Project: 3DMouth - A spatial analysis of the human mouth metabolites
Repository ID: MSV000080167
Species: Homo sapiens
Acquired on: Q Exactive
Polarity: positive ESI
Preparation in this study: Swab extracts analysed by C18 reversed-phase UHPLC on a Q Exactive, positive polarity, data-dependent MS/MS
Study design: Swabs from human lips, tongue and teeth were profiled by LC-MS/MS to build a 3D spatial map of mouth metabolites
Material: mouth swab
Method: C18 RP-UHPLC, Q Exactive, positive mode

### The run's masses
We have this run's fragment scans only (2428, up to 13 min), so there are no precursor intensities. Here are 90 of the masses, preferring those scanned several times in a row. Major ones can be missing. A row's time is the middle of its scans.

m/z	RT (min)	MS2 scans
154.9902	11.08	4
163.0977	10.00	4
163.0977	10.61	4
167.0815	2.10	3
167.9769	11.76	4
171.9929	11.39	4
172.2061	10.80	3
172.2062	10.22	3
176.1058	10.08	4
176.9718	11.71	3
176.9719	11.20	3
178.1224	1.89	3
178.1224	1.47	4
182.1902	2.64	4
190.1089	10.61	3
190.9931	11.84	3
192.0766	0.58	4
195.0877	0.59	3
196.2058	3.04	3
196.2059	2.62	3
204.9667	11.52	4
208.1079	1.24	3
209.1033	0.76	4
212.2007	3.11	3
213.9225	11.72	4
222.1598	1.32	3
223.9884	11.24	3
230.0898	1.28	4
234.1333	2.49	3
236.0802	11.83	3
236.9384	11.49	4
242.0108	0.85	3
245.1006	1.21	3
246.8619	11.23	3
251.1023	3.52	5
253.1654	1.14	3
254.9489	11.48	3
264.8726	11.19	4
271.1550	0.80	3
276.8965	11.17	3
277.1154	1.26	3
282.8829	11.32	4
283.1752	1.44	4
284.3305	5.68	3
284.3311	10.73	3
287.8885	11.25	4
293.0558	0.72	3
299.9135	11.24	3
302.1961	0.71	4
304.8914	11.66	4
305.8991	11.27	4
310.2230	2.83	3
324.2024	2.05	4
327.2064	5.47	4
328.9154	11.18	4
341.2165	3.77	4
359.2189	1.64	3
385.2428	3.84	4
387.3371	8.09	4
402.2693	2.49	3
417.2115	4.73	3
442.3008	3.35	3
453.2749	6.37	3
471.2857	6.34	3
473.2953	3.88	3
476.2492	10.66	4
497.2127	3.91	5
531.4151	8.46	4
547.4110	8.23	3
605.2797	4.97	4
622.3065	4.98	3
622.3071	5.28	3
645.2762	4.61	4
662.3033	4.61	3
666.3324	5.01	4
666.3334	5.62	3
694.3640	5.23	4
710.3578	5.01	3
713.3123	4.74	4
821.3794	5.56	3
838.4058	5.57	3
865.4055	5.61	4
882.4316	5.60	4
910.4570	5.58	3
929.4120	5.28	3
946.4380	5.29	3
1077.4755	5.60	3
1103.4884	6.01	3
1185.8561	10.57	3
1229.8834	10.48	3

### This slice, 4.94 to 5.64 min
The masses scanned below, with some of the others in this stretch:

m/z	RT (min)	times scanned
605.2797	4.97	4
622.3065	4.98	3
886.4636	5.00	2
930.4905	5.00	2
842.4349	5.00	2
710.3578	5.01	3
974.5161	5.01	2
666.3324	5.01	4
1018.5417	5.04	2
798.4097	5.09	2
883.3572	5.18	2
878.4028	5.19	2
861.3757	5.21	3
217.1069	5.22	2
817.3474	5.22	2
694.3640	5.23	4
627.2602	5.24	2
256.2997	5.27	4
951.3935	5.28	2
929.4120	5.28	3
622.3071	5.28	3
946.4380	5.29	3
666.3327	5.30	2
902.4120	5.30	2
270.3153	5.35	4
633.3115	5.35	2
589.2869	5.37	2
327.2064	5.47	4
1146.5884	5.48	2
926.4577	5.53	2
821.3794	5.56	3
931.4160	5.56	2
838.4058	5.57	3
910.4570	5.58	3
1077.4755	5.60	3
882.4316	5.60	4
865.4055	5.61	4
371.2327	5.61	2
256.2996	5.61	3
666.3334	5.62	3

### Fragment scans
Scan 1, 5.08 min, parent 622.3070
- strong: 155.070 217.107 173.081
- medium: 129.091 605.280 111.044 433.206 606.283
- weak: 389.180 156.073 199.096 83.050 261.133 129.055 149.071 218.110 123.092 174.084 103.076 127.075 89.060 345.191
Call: C28H48NO14+; most likely C28H44O14 as [M+NH4]+. No structure assigned. (p = 0.96).
Peak assignments: 83.050 C5H7O+; 111.044 C6H7O2+; 129.055 C6H9O3+; 129.091 C7H13O2+; 199.096 C10H15O4+; 217.107 C10H17O5+; 261.133 C12H21O6+; 389.180 C18H29O9+; 433.206 C20H33O10+; 605.280 C28H45O14+

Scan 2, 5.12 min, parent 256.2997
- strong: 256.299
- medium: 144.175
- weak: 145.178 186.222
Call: Ion formula C17H38N+; adduct and structure open. (p = 1.00). Class: Organonitrogen compounds.
Peak assignments: 144.175 C9H22N+; 256.299 C17H38N+ precursor

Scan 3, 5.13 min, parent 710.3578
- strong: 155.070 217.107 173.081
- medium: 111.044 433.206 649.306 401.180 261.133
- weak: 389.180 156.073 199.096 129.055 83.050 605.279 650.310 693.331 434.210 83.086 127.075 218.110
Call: C32H56NO16+; most likely C32H52O16 as [M+NH4]+. No structure assigned. (p = 0.96). Class: Carboxylic acids and derivatives.
Peak assignments: 83.050 C5H7O+; 111.044 C6H7O2+; 129.055 C6H9O3+; 199.096 C10H15O4+; 217.107 C10H17O5+; 261.133 C12H21O6+; 401.180 C19H29O9+; 433.206 C20H33O10+; 605.279 C28H45O14+; 649.306 C30H49O15+

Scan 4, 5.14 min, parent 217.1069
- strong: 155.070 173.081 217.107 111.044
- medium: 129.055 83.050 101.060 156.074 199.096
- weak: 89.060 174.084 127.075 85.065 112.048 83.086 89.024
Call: Ion formula C10H17O5+; adduct and structure open. Possibly formed in the source. (p = 0.99).
Peak assignments: 83.050 C5H7O+; 85.065 C5H9O+; 89.060 C4H9O2+; 101.060 C5H9O2+; 111.044 C6H7O2+; 127.075 C7H11O2+; 129.055 C6H9O3+; 199.096 C10H15O4+; 217.107 C10H17O5+ precursor

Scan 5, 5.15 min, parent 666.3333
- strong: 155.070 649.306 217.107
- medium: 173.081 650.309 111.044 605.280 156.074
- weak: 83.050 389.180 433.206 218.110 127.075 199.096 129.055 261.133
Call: C30H52NO15+; most likely C30H48O15 as [M+NH4]+. No structure assigned. (p = 0.96). Class: Carboxylic acids and derivatives.
Chance of each structure for C30H48O15 [M+NH4]+: O=C1CCCCC(=O)OCCOCCOC(=O)CCCCC(=O)OCCOCCOC(=O)CCCCC(=O)OCCOCCO1 (in silico), p=0.21; none of these, p=0.79
Peak assignments: 83.050 C5H7O+; 111.044 C6H7O2+; 217.107 C10H17O5+; 389.180 C18H29O9+; 433.206 C20H33O10+; 605.280 C28H45O14+; 649.306 C30H49O15+

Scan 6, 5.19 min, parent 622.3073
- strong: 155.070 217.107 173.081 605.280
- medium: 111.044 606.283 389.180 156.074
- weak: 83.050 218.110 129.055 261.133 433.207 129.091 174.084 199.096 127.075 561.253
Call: C28H48NO14+; most likely C28H44O14 as [M+NH4]+. No structure assigned. (p = 0.98).
Peak assignments: 83.050 C5H7O+; 111.044 C6H7O2+; 129.055 C6H9O3+; 129.091 C7H13O2+; 217.107 C10H17O5+; 261.133 C12H21O6+; 389.180 C18H29O9+; 433.207 C20H33O10+; 605.280 C28H45O14+

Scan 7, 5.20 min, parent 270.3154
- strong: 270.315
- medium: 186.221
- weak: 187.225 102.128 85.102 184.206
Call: Ion formula C18H40N+; adduct and structure open. (p = 1.00). Class: Organonitrogen compounds.
Peak assignments: 85.102 C6H13+; 102.128 C6H16N+; 184.206 C12H26N+; 186.221 C12H28N+; 270.315 C18H40N+ precursor

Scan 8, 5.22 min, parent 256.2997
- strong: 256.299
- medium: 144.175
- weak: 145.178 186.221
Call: Ion formula C17H38N+; adduct and structure open. (p = 1.00).
Peak assignments: 144.175 C9H22N+; 186.221 C12H28N+; 256.299 C17H38N+ precursor

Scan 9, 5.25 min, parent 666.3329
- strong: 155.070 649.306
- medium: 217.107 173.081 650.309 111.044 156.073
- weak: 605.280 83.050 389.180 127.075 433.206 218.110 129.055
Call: C30H52NO15+; most likely C30H48O15 as [M+NH4]+. No structure assigned. (p = 0.96).
Chance of each structure for C30H48O15 [M+NH4]+: O=C1CCCCC(=O)OCCOCCOC(=O)CCCCC(=O)OCCOCCOC(=O)CCCCC(=O)OCCOCCO1 (in silico), p=0.21; none of these, p=0.79
Peak assignments: 83.050 C5H7O+; 111.044 C6H7O2+; 217.107 C10H17O5+; 389.180 C18H29O9+; 605.280 C28H45O14+; 649.306 C30H49O15+

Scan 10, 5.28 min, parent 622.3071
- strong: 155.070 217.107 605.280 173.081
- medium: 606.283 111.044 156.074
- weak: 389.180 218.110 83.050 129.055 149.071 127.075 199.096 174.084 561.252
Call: C28H48NO14+; most likely C28H44O14 as [M+NH4]+. No structure assigned. (p = 0.98). Class: Carboxylic acids and derivatives.
Peak assignments: 83.050 C5H7O+; 111.044 C6H7O2+; 129.055 C6H9O3+; 217.107 C10H17O5+; 389.180 C18H29O9+; 605.280 C28H45O14+

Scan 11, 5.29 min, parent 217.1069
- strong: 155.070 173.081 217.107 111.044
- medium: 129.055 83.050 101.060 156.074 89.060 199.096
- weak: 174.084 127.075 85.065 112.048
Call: Ion formula C10H17O5+; adduct and structure open. Possibly formed in the source. (p = 0.99).
Peak assignments: 83.050 C5H7O+; 89.060 C4H9O2+; 101.060 C5H9O2+; 111.044 C6H7O2+; 127.075 C7H11O2+; 129.055 C6H9O3+; 199.096 C10H15O4+; 217.107 C10H17O5+ precursor

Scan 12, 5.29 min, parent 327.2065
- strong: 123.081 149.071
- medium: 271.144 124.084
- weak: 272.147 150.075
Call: C20H27N2O2+; most likely C20H26N2O2 as [M+H]+. No structure assigned. (p = 0.97). Class: Benzene and substituted derivatives.
Peak assignments: 123.081 C8H11O+; 149.071 C8H9N2O+; 271.144 C16H19N2O2+

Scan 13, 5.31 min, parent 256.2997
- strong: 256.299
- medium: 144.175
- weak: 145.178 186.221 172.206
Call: Ion formula C17H38N+; adduct and structure open. (p = 1.00). Class: Organonitrogen compounds.
Peak assignments: 144.175 C9H22N+; 172.206 C11H26N+; 186.221 C12H28N+; 256.299 C17H38N+ precursor

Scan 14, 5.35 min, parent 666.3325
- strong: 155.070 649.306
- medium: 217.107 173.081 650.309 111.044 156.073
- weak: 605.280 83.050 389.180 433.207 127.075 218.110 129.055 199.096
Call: C30H52NO15+; most likely C30H48O15 as [M+NH4]+. No structure assigned. (p = 0.96). Class: Carboxylic acids and derivatives.
Chance of each structure for C30H48O15 [M+NH4]+: O=C1CCCCC(=O)OCCOCCOC(=O)CCCCC(=O)OCCOCCOC(=O)CCCCC(=O)OCCOCCO1 (in silico), p=0.21; none of these, p=0.79
Peak assignments: 83.050 C5H7O+; 111.044 C6H7O2+; 217.107 C10H17O5+; 389.180 C18H29O9+; 433.207 C20H33O10+; 605.280 C28H45O14+; 649.306 C30H49O15+

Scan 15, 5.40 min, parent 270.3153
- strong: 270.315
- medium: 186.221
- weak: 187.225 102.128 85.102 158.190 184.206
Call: Ion formula C18H40N+; adduct and structure open. (p = 1.00).
Peak assignments: 85.102 C6H13+; 102.128 C6H16N+; 158.190 C10H24N+; 186.221 C12H28N+; 270.315 C18H40N+ precursor

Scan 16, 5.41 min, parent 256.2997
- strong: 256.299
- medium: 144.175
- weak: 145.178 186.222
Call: Ion formula C17H38N+; adduct and structure open. (p = 1.00).
Peak assignments: 144.175 C9H22N+; 186.222 C12H28N+; 256.299 C17H38N+ precursor

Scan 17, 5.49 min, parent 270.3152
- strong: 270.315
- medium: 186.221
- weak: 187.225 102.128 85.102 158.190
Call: Ion formula C18H40N+; adduct and structure open. (p = 1.00).
Peak assignments: 85.102 C6H13+; 102.128 C6H16N+; 158.190 C10H24N+; 186.221 C12H28N+; 270.315 C18H40N+ precursor

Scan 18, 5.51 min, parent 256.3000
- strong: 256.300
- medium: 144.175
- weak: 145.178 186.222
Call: Ion formula C17H38N+; adduct and structure open. (p = 1.00).
Peak assignments: 144.175 C9H22N+; 186.222 C12H28N+; 256.300 C17H38N+ precursor

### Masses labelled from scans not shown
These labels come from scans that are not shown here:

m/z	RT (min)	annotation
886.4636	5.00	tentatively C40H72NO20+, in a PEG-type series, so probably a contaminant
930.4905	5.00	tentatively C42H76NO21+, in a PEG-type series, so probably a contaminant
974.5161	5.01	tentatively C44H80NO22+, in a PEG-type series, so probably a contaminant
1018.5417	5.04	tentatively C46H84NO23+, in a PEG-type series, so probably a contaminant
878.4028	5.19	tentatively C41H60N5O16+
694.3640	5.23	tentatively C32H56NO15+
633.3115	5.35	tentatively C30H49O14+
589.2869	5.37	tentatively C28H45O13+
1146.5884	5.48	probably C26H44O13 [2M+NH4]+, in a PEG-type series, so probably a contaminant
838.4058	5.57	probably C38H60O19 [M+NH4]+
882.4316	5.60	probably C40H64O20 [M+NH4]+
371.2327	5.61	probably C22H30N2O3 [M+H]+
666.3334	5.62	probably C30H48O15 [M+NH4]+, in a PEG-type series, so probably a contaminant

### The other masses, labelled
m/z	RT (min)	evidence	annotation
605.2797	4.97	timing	probably [M+H]+ of the molecule that gives 622.3065 (C28H44O14), in a PEG-type series, so probably a contaminant
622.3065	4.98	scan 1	probably C28H44O14 [M+NH4]+, in a PEG-type series, so probably a contaminant
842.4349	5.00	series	probably a PEG-type polymer or detergent, one of a series with steps of C2H4O
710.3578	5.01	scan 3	probably C32H52O16 [M+NH4]+, in a PEG-type series, so probably a contaminant
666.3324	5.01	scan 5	probably C30H48O15 [M+NH4]+, in a PEG-type series, so probably a contaminant
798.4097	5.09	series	probably a PEG-type polymer or detergent, one of a series with steps of C2H4O
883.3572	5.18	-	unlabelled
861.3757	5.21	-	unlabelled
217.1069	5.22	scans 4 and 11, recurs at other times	C10H17O5+ (perhaps background, or a peak's tail)
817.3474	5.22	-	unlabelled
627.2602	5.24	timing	probably [M+Na]+ of the molecule that gives 622.3071 (C28H44O14), in a PEG-type series, so probably a contaminant
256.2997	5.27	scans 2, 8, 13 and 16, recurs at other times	C17H38N+ (perhaps background, or a peak's tail)
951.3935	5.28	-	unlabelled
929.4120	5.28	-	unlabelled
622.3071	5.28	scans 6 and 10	probably C28H44O14 [M+NH4]+, in a PEG-type series, so probably a contaminant
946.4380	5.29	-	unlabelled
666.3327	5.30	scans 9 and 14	probably C30H48O15 [M+NH4]+, in a PEG-type series, so probably a contaminant
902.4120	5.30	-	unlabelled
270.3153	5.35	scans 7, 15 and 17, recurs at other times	C18H40N+ (perhaps background, or a peak's tail)
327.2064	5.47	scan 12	probably C20H26N2O2 [M+H]+
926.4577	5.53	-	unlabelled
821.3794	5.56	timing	probably [M+H]+ of the molecule that gives 838.4058 (C38H60O19)
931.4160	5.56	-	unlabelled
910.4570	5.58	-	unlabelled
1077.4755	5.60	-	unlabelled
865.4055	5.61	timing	probably [M+H]+ of the molecule that gives 882.4316 (C40H64O20)
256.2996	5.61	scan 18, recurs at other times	C17H38N+ (perhaps background, or a peak's tail)

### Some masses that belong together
- At 4.98 min, 2 masses probably come from one molecule, C28H44O14, in a PEG-type series, so probably a contaminant: 622.3065 [M+NH4]+ and 605.2797 [M+H]+.
- At 5.28 min, 2 masses probably come from one molecule, C28H44O14, in a PEG-type series, so probably a contaminant: 622.3071 [M+NH4]+ and 627.2602 [M+Na]+.
- At 5.57 min, 2 masses probably come from one molecule, C38H60O19: 838.4058 [M+NH4]+ and 821.3794 [M+H]+.
- At 5.60 min, 2 masses probably come from one molecule, C40H64O20: 882.4316 [M+NH4]+ and 865.4055 [M+H]+.